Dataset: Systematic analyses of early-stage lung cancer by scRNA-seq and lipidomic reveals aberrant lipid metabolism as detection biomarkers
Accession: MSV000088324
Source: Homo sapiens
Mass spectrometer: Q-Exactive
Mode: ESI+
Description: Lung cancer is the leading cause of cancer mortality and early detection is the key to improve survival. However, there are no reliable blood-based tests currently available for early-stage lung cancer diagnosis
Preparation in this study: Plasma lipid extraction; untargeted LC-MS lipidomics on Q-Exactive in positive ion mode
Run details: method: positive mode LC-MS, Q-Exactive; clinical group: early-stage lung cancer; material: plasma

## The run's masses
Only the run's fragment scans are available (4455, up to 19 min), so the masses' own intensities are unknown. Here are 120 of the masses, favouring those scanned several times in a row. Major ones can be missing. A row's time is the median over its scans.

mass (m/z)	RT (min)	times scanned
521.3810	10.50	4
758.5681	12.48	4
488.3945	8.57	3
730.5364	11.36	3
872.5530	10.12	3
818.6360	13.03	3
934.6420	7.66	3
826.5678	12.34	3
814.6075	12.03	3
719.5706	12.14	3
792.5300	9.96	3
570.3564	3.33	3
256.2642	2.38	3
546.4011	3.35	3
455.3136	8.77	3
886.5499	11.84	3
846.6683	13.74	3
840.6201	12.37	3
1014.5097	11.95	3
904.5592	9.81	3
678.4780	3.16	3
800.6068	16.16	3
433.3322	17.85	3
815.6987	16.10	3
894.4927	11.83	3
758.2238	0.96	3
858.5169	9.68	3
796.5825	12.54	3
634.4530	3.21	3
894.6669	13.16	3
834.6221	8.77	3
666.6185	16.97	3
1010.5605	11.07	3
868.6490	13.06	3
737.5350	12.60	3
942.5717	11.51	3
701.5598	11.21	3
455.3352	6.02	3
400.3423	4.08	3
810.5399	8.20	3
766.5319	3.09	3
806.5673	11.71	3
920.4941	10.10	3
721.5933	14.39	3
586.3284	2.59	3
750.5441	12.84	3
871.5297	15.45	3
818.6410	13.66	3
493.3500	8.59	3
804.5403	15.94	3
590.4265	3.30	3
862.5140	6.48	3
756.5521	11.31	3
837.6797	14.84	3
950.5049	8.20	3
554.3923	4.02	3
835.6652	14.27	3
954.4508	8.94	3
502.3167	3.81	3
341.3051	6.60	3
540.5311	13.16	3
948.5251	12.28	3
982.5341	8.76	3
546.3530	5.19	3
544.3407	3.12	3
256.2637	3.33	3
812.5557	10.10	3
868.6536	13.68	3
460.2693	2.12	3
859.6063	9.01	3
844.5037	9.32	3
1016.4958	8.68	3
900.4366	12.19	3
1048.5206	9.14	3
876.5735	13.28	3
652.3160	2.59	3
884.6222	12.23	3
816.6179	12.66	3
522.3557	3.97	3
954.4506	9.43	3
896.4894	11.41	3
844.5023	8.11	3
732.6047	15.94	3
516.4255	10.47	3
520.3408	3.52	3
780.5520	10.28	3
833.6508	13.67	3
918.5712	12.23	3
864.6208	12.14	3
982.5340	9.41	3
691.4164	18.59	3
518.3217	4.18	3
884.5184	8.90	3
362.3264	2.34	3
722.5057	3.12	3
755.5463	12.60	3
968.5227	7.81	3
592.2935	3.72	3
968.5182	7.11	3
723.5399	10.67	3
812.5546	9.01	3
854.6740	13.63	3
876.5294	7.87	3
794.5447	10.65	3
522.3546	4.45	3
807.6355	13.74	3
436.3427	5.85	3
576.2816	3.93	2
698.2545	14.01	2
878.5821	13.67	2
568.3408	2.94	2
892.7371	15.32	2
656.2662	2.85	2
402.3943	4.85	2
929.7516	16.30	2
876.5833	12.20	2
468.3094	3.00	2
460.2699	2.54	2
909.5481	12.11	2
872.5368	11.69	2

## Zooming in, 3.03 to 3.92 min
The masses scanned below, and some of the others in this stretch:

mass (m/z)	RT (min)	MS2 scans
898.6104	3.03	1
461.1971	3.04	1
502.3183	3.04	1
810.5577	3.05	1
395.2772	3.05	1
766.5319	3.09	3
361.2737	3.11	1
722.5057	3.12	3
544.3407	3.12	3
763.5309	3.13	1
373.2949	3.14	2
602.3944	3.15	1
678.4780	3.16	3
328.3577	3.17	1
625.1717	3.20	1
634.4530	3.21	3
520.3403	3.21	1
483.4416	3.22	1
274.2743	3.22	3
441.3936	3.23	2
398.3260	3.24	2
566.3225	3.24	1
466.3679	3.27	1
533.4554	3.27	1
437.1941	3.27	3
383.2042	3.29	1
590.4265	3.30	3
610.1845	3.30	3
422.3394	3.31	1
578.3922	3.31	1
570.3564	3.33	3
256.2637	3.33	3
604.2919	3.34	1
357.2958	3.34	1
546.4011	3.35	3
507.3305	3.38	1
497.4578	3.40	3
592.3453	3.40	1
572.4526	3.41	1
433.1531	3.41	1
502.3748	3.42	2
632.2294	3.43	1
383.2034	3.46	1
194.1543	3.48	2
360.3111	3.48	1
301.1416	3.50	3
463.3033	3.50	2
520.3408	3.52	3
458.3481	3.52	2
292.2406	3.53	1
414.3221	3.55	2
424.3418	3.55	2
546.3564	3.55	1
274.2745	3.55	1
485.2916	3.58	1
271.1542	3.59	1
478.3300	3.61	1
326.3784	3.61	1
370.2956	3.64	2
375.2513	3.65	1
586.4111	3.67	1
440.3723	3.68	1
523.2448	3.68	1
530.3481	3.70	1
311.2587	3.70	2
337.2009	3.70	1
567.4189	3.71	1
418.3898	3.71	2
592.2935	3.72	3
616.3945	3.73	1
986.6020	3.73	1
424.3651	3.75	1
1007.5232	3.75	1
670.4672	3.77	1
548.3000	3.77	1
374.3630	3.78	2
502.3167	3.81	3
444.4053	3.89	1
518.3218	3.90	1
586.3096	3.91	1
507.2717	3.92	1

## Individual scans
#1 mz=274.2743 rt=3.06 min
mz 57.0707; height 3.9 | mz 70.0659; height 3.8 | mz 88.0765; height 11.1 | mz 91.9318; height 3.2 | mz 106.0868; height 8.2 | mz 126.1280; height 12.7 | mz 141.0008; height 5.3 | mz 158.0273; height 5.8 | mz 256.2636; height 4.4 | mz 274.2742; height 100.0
Likely Lauryldiethanolamine, CCCCCCCCCCCCN(CCO)CCO or a close isomer (C16H35NO2, [M+H]+). (p = 0.80).
Peak assignments:
  m/z 57.0707 C4H9+
  m/z 70.0659 C4H8N+
  m/z 88.0765 C4H10NO+
  m/z 106.0868 C4H12NO2+
  m/z 126.1280 C8H16N+
  m/z 256.2636 C16H34NO+
  m/z 274.2742 C16H36NO2+ precursor

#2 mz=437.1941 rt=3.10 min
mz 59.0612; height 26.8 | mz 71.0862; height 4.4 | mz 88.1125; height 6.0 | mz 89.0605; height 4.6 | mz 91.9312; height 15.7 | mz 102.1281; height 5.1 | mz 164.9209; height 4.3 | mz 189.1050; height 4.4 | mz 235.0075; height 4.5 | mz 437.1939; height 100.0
Best ion formula, uncertain: C24H30NaO6+. This scan alone may not settle the call.

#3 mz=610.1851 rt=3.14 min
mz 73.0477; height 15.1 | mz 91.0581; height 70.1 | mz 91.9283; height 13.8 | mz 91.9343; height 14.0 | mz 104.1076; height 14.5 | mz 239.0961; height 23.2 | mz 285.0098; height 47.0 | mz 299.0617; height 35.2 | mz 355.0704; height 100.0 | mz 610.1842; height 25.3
Reads as siloxane background ion. (p = 0.95)

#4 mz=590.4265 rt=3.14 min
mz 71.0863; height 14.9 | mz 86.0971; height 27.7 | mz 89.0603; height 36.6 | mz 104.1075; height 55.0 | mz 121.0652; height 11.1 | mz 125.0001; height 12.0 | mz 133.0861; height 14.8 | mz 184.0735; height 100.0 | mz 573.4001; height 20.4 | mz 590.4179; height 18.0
Precursor loses NH3 to 573.4001. Small ions: 104.1075 C5H14NO+, 89.0603 C4H9O2+, 86.0971 C5H12N+, 71.0863 C5H11+.

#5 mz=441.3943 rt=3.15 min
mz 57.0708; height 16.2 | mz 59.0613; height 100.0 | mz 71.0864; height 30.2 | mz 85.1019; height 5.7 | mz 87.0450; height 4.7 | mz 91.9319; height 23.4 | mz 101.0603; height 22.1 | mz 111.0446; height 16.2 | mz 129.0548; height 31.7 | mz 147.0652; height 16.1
Ion C27H53O4+, likely [M+H]+ of C27H52O4; structure open. (p = 0.89). Class: Fatty Acyls.
Peak assignments:
  m/z 57.0708 C4H9+
  m/z 71.0864 C5H11+
  m/z 85.1019 C6H13+
  m/z 87.0450 C4H7O2+
  m/z 101.0603 C5H9O2+
  m/z 111.0446 C6H7O2+
  m/z 129.0548 C6H9O3+
  m/z 147.0652 C6H11O4+
Ranked candidates for C27H52O4 [M+H]+:
  CCCCCCCCCCCCCOC(=O)CCCCC(=O)OCCCCCCCC (in silico) 0.14
  something else 0.86

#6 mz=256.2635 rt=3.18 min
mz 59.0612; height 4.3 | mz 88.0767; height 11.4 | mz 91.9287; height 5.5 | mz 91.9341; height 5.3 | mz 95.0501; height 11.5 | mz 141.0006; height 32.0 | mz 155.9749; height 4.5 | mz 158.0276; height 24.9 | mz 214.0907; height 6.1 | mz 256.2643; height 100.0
Best ion formula, uncertain: C16H34NO+.

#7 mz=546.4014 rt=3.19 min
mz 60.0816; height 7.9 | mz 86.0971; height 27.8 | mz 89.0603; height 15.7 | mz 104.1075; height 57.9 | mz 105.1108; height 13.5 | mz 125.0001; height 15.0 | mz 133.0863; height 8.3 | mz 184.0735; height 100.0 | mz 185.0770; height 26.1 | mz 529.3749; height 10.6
Precursor loses NH3 to 529.3749. Small ions: 104.1075 C5H14NO+, 89.0603 C4H9O2+, 86.0971 C5H12N+, 60.0816 C3H10N+.

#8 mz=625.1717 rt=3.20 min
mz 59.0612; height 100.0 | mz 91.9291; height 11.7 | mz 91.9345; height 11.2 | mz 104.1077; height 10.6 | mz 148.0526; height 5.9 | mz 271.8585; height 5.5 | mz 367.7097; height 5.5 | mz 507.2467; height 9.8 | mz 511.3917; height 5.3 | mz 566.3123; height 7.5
Small ions: 104.1077 C5H14NO+, 59.0612 C2H7N2+.

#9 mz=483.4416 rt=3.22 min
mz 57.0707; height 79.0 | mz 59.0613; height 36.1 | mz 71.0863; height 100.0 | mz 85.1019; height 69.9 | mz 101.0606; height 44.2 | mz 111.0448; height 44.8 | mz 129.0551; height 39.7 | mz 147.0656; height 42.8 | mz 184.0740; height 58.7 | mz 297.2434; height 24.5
Tentative formulas, best first: C30H59O4+, score 0.77. The first would be C30H58O4 as [M+H]+. Assuming C30H59O4+: fragment formulas: 297.2434 C18H33O3+, 147.0656 C6H11O4+, 129.0551 C6H9O3+, 111.0448 C6H7O2+, 101.0606 C5H9O2+, 85.1019 C6H13+, 71.0863 C5H11+, 57.0707 C4H9+.

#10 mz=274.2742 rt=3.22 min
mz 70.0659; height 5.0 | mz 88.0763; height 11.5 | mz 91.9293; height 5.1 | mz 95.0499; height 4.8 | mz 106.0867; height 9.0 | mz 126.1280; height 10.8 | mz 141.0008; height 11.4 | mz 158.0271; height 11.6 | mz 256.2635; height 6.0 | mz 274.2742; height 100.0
Ion formula C16H36NO2+; adduct and structure open. (p = 1.00). Class: Fatty Acyls.
Peak assignments:
  m/z 256.2635 C16H34NO+
  m/z 274.2742 C16H36NO2+ precursor

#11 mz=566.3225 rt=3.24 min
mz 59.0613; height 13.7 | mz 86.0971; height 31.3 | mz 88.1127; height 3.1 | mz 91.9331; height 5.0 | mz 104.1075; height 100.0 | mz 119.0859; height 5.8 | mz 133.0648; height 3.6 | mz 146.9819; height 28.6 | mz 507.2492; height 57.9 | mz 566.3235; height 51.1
A weak lead: LPC 20:4, C28H50NO7P, [M+Na]+. (p = 0.54).
Peak assignments:
  m/z 86.0971 C5H12N+
  m/z 104.1075 C5H14NO+
  m/z 119.0859 C9H11+
  m/z 146.9819 C2H5NaO4P+
  m/z 507.2492 C25H41NaO7P+
  m/z 566.3235 C28H50NNaO7P+ precursor

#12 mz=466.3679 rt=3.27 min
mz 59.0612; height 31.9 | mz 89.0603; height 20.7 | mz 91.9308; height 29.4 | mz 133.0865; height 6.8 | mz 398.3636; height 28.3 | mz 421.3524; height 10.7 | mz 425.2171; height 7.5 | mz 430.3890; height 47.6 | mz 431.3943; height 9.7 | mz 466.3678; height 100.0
Small ions: 89.0603 C4H9O2+, 59.0612 C2H7N2+.

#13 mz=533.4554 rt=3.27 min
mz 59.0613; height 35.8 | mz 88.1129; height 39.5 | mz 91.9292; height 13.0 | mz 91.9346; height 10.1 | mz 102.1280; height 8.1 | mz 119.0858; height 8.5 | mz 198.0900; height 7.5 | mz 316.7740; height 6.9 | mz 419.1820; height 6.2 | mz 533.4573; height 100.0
Ion formula C32H62NaO4+; adduct and structure open. This ion alone may not settle the call.

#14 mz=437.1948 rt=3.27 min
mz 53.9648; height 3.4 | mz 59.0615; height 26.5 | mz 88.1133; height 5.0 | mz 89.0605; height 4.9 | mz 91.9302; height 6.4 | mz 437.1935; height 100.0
Best ion formula, uncertain: C24H30NaO6+. This ion alone may not settle the call.

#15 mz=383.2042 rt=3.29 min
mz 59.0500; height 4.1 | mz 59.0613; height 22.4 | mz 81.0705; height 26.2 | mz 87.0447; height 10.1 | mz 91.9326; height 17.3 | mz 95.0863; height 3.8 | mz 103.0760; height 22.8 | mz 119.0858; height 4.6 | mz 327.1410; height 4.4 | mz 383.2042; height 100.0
[M+Na]+ of C18H32O7, probably Tributyl citrate, CCCCOC(=O)CC(O)(CC(=O)OCCCC)C(=O)OCCCC. (p = 0.76). Class: Carboxylic acids and derivatives. This ion alone may not settle the call.
Peak assignments:
  m/z 59.0500 C3H7O+
  m/z 81.0705 C6H9+
  m/z 87.0447 C4H7O2+
  m/z 95.0863 C7H11+
  m/z 103.0760 C5H11O2+ (*C(=O)OCCCC)
  m/z 119.0858 C9H11+
  m/z 327.1410 C14H24NaO7+
  m/z 383.2042 C18H32NaO7+ precursor

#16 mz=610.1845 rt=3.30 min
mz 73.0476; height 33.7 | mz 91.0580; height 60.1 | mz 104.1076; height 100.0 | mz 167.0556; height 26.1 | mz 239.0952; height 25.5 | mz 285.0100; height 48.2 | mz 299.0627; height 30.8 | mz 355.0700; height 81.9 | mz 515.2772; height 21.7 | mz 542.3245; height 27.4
Reads as siloxane background ion. This scan alone may not settle the call. (p = 0.87)

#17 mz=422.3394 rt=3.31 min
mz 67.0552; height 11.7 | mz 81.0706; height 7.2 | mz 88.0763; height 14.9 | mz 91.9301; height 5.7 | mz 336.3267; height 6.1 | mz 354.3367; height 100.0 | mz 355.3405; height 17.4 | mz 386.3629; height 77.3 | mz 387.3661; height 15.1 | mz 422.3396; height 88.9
Precursor loses HCl to 386.3629. Small ions: 88.0763 C4H10NO+, 81.0706 C6H9+, 67.0552 C5H7+.

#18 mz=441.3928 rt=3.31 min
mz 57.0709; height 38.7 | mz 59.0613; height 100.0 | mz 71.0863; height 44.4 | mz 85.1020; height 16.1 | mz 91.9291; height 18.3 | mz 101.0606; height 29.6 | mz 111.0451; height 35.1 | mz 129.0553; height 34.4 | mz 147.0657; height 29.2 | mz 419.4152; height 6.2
Ion C27H53O4+, likely [M+H]+ of C27H52O4; structure open. (p = 0.89). Class: Fatty Acyls.
Peak assignments:
  m/z 57.0709 C4H9+
  m/z 71.0863 C5H11+
  m/z 85.1020 C6H13+
  m/z 101.0606 C5H9O2+
  m/z 111.0451 C6H7O2+
  m/z 129.0553 C6H9O3+
  m/z 147.0657 C6H11O4+
Ranked candidates for C27H52O4 [M+H]+:
  CCCCCCCCCCCCCOC(=O)CCCCC(=O)OCCCCCCCC (in silico) 0.14
  something else 0.86

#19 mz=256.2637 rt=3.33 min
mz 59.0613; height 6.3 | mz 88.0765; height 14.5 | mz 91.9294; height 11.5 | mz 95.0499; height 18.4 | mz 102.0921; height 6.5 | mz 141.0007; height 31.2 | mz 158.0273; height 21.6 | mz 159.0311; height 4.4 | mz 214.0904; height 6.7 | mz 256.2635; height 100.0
Best ion formula, uncertain: C16H34NO+.

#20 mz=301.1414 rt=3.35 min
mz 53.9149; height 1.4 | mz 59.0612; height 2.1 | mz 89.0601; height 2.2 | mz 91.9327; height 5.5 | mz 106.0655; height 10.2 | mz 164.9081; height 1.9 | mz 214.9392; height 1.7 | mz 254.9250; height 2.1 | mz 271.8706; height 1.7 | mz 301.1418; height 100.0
Small ions: 89.0601 C4H9O2+, 59.0612 C2H7N2+.

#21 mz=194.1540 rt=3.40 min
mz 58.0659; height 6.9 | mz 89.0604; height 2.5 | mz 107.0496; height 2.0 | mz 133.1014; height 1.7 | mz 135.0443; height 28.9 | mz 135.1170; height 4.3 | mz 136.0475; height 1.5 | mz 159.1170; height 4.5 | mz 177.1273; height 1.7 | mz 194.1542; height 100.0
Ion C12H20NO+, likely [M+H]+ of C12H19NO; structure open.

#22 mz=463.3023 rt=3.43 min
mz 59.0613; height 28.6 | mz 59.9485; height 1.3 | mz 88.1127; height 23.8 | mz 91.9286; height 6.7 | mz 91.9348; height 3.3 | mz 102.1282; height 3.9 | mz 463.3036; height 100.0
Ion formula C25H44NaO6+; adduct and structure open. This ion alone may not settle the call.

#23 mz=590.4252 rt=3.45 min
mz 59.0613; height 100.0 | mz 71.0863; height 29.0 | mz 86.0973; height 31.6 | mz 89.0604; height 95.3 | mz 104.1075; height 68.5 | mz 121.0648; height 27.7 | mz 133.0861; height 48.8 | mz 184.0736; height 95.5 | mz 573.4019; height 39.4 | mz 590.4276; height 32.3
Precursor loses NH3 to 573.4019. Small ions: 104.1075 C5H14NO+, 89.0604 C4H9O2+, 86.0973 C5H12N+, 71.0863 C5H11+, 59.0613 C2H7N2+.

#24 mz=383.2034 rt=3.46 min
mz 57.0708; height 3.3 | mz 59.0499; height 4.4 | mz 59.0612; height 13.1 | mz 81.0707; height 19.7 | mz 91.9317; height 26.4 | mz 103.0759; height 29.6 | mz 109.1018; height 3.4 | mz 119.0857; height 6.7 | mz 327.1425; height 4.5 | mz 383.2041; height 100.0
Best ion formula, uncertain: C18H32NaO7+. This ion alone may not settle the call. (p = 0.55).
Peak assignments:
  m/z 57.0708 C4H9+
  m/z 59.0499 C3H7O+
  m/z 81.0707 C6H9+
  m/z 103.0759 C5H11O2+
  m/z 109.1018 C8H13+
  m/z 119.0857 C9H11+
  m/z 327.1425 C14H24NaO7+
  m/z 383.2041 C18H32NaO7+ precursor

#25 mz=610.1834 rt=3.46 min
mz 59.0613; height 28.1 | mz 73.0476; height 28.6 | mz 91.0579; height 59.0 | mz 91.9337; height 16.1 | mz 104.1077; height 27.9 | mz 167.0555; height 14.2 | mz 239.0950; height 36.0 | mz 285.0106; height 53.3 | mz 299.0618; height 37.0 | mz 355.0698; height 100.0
Reads as siloxane background ion. (p = 0.95)

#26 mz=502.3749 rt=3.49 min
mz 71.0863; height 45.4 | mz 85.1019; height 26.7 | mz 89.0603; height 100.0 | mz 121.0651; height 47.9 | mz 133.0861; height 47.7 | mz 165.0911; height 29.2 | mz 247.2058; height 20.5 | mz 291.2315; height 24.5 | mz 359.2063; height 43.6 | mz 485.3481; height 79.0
Ion C27H52NO7+, likely [M+NH4]+ of C27H48O7; structure open. (p = 0.97). Class: Benzene and substituted derivatives.
Peak assignments:
  m/z 71.0863 C5H11+
  m/z 85.1019 C6H13+
  m/z 121.0651 C8H9O+
  m/z 165.0911 C10H13O2+
  m/z 247.2058 C17H27O+
  m/z 359.2063 C18H31O7+
  m/z 485.3481 C27H49O7+
Ranked candidates for C27H48O7 [M+NH4]+:
  CCCCCCC(C)(C)c1ccc(OCCOCCOCCOCCOCCOCCO)cc1 0.21
  CCCCCCCCCc1ccc(OCCOCCOCCOCCOCCOCCO)cc1 0.14
  something else 0.65

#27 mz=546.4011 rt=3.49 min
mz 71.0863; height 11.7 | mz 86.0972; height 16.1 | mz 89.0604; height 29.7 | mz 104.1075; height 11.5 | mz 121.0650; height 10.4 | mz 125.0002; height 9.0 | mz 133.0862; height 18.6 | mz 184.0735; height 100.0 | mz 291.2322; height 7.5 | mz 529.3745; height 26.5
Precursor loses NH3 to 529.3745. Small ions: 104.1075 C5H14NO+, 89.0604 C4H9O2+, 86.0972 C5H12N+, 71.0863 C5H11+.

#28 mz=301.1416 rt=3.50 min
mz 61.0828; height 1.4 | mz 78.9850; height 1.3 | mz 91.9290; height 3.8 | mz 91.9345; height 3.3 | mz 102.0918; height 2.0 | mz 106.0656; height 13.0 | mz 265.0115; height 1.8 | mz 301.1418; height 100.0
Ion formula C18H21O4+; adduct and structure open. May be an in-source fragment.

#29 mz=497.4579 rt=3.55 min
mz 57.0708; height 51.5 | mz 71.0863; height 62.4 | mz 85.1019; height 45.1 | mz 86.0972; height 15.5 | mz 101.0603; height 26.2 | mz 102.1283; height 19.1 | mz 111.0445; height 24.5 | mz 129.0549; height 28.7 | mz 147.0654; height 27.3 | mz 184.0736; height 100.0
Small ions: 102.1283 C6H16N+, 86.0972 C5H12N+, 85.1019 C6H13+, 71.0863 C5H11+, 57.0708 C4H9+.

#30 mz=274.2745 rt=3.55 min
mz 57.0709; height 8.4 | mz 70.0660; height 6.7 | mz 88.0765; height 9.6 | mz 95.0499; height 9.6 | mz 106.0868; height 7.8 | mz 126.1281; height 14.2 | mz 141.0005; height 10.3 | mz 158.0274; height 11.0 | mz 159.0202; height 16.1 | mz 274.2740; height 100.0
Ion formula C16H36NO2+; adduct and structure open. (p = 1.00). Class: Fatty Acyls.
Peak assignments:
  m/z 57.0709 C4H9+
  m/z 274.2740 C16H36NO2+ precursor

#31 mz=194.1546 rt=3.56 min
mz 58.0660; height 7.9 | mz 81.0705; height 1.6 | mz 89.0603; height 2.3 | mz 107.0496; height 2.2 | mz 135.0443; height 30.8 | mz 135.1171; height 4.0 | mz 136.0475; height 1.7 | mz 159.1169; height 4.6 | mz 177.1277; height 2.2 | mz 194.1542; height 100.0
Ion C12H20NO+, likely [M+H]+ of C12H19NO; structure open.

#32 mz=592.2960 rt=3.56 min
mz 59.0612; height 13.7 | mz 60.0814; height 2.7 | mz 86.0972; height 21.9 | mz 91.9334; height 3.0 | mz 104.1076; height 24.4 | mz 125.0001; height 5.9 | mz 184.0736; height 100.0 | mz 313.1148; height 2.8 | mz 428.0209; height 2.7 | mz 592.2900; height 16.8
Small ions: 104.1076 C5H14NO+, 86.0972 C5H12N+, 59.0612 C2H7N2+.

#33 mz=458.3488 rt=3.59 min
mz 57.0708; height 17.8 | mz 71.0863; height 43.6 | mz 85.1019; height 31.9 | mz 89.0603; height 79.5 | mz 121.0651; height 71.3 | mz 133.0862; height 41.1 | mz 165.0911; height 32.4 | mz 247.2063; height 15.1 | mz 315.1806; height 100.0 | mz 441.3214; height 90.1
[M+NH4]+ of C25H44O6; a weak lead is CCCCCCC(C)(C)c1ccc(OCCOCCOCCOCCOCCO)cc1 or something close to it. (p = 0.52). Class: Benzene and substituted derivatives.
Peak assignments:
  m/z 57.0708 C4H9+
  m/z 71.0863 C5H11+
  m/z 85.1019 C6H13+
  m/z 121.0651 C8H9O+
  m/z 165.0911 C10H13O2+
  m/z 247.2063 C17H27O+
  m/z 315.1806 C16H27O6+
  m/z 441.3214 C25H45O6+
Ranked candidates for C25H44O6 [M+NH4]+:
  CCCCCCC(C)(C)c1ccc(OCCOCCOCCOCCOCCO)cc1 0.40
  CCCCCCCCCc1ccc(OCCOCCOCCOCCOCCO)cc1 0.12
  CCC(C)CCC(CC)c1ccc(OCCOCCOCCOCCOCCO)cc1 0.03
  something else 0.45

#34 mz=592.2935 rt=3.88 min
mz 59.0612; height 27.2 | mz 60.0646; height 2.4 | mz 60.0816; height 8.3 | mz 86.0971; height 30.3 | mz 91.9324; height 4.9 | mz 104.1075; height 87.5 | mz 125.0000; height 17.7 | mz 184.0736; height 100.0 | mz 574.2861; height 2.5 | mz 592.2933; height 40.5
Small ions: 104.1075 C5H14NO+, 86.0971 C5H12N+, 60.0816 C3H10N+, 59.0612 C2H7N2+.

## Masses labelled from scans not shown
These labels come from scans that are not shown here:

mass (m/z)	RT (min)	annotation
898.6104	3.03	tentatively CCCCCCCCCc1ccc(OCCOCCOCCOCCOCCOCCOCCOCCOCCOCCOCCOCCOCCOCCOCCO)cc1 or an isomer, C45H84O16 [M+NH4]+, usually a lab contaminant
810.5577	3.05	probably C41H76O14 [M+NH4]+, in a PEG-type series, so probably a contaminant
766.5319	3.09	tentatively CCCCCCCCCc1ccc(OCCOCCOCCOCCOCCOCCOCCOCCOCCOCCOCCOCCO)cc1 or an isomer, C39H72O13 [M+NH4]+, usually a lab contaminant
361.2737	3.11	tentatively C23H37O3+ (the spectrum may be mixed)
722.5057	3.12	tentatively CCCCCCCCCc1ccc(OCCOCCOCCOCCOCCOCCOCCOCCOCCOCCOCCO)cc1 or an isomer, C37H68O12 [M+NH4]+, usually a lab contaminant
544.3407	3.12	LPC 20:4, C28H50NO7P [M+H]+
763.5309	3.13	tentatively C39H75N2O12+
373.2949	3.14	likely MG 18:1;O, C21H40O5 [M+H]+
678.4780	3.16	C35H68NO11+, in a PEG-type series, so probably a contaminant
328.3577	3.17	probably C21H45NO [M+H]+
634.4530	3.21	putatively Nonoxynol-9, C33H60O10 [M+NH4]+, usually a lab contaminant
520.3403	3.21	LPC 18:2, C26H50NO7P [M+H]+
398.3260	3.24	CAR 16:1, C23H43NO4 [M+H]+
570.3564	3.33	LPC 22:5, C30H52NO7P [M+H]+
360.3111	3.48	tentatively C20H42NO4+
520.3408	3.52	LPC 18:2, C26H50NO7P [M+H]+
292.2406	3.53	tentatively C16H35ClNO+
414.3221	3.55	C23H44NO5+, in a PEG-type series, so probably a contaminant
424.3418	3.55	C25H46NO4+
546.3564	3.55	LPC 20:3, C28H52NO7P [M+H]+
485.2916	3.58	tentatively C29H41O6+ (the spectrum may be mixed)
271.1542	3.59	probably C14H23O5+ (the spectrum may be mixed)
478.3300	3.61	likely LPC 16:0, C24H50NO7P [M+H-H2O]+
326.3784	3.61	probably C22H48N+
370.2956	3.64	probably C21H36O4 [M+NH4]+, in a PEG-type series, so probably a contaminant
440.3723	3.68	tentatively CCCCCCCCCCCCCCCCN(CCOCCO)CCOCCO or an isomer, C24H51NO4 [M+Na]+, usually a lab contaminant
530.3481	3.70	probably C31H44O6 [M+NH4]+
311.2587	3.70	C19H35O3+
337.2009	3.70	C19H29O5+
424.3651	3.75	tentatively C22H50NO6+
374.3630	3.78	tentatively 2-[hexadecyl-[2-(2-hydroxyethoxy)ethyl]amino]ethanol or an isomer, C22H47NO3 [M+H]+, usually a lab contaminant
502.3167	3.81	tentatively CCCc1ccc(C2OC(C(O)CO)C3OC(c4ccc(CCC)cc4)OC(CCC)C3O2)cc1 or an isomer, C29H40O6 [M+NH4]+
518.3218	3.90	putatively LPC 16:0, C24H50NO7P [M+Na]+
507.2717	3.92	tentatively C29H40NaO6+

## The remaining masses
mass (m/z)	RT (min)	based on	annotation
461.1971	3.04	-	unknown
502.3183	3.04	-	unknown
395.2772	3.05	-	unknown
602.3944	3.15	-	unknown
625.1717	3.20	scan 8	unknown
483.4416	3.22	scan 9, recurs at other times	unknown (perhaps background, or a peak's tail)
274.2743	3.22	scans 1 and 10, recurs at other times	likely Lauryldiethanolamine or an isomer, C16H35NO2 [M+H]+, usually a lab contaminant (perhaps background, or a peak's tail)
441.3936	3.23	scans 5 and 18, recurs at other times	probably C27H52O4 [M+H]+ (perhaps background, or a peak's tail)
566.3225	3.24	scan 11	tentatively LPC 20:4, C28H50NO7P [M+Na]+
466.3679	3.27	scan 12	unknown
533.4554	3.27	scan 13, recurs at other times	probably C32H62NaO4+ (perhaps background, or a peak's tail)
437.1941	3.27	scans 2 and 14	tentatively C24H30NaO6+
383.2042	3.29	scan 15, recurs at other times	likely Tributyl citrate, C18H32O7 [M+Na]+, usually a lab contaminant (perhaps background, or a peak's tail)
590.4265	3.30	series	probably a PEG-type polymer or detergent, one of a series with steps of C2H4O
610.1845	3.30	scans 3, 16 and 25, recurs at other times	probably a siloxane background ion (perhaps background, or a peak's tail)
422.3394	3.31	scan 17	unknown
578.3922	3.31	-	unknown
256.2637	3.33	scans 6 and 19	tentatively C16H34NO+
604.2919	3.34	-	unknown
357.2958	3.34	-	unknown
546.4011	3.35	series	probably a PEG-type polymer or detergent, one of a series with steps of C2H4O
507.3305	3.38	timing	probably [M+Na]+ of the molecule that gives 502.3748 (C27H48O7), in a PEG-type series, so probably a contaminant
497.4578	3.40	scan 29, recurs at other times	unknown (perhaps background, or a peak's tail)
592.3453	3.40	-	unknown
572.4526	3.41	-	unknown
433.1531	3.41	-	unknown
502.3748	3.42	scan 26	probably C27H48O7 [M+NH4]+, in a PEG-type series, so probably a contaminant
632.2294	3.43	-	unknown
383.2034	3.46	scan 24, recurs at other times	tentatively C18H32NaO7+ (perhaps background, or a peak's tail)
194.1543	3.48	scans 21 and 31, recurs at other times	probably C12H19NO [M+H]+ (perhaps background, or a peak's tail)
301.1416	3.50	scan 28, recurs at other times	probably C18H21O4+ (perhaps background, or a peak's tail)
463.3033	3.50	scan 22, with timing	probably [M+Na]+ of the molecule that gives 458.3481 (tentatively CCCCCCC(C)(C)c1ccc(OCCOCCOCCOCCOCCO)cc1 or an isomer), usually a lab contaminant
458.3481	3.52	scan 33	tentatively CCCCCCC(C)(C)c1ccc(OCCOCCOCCOCCOCCO)cc1 or an isomer, C25H44O6 [M+NH4]+, usually a lab contaminant
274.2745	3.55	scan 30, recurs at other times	C16H36NO2+ (perhaps background, or a peak's tail)
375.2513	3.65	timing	probably [M+Na]+ of the molecule that gives 370.2956 (C21H36O4), in a PEG-type series, so probably a contaminant
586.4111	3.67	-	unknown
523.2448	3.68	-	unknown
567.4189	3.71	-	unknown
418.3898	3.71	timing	probably [M+H]+ of the molecule that gives 440.3723 (tentatively CCCCCCCCCCCCCCCCN(CCOCCO)CCOCCO or an isomer), usually a lab contaminant
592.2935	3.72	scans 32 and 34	unknown
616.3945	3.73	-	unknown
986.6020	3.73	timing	probably [2M+NH4]+ of the molecule that gives 502.3167 (C29H40O6)
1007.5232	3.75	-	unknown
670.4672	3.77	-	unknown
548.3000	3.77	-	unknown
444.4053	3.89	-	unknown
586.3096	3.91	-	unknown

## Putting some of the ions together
- At 3.42 min, 2 masses probably come from one molecule, C27H48O7, in a PEG-type series, so probably a contaminant: 502.3748 [M+NH4]+ and 507.3305 [M+Na]+.
- At 3.52 min, 2 masses probably come from one molecule, tentatively CCCCCCC(C)(C)c1ccc(OCCOCCOCCOCCOCCO)cc1 or an isomer (C25H44O6), usually a lab contaminant: 458.3481 [M+NH4]+ and 463.3033 [M+Na]+.
- At 3.64 min, 2 masses probably come from one molecule, C21H36O4, in a PEG-type series, so probably a contaminant: 370.2956 [M+NH4]+ and 375.2513 [M+Na]+.
- At 3.68 min, 2 masses probably come from one molecule, tentatively CCCCCCCCCCCCCCCCN(CCOCCO)CCOCCO or an isomer (C24H51NO4), usually a lab contaminant: 440.3723 [M+Na]+ and 418.3898 [M+H]+.
- At 3.81 min, 2 masses probably come from one molecule, tentatively CCCc1ccc(C2OC(C(O)CO)C3OC(c4ccc(CCC)cc4)OC(CCC)C3O2)cc1 or an isomer (C29H40O6): 502.3167 [M+NH4]+ and 986.6020 [2M+NH4]+.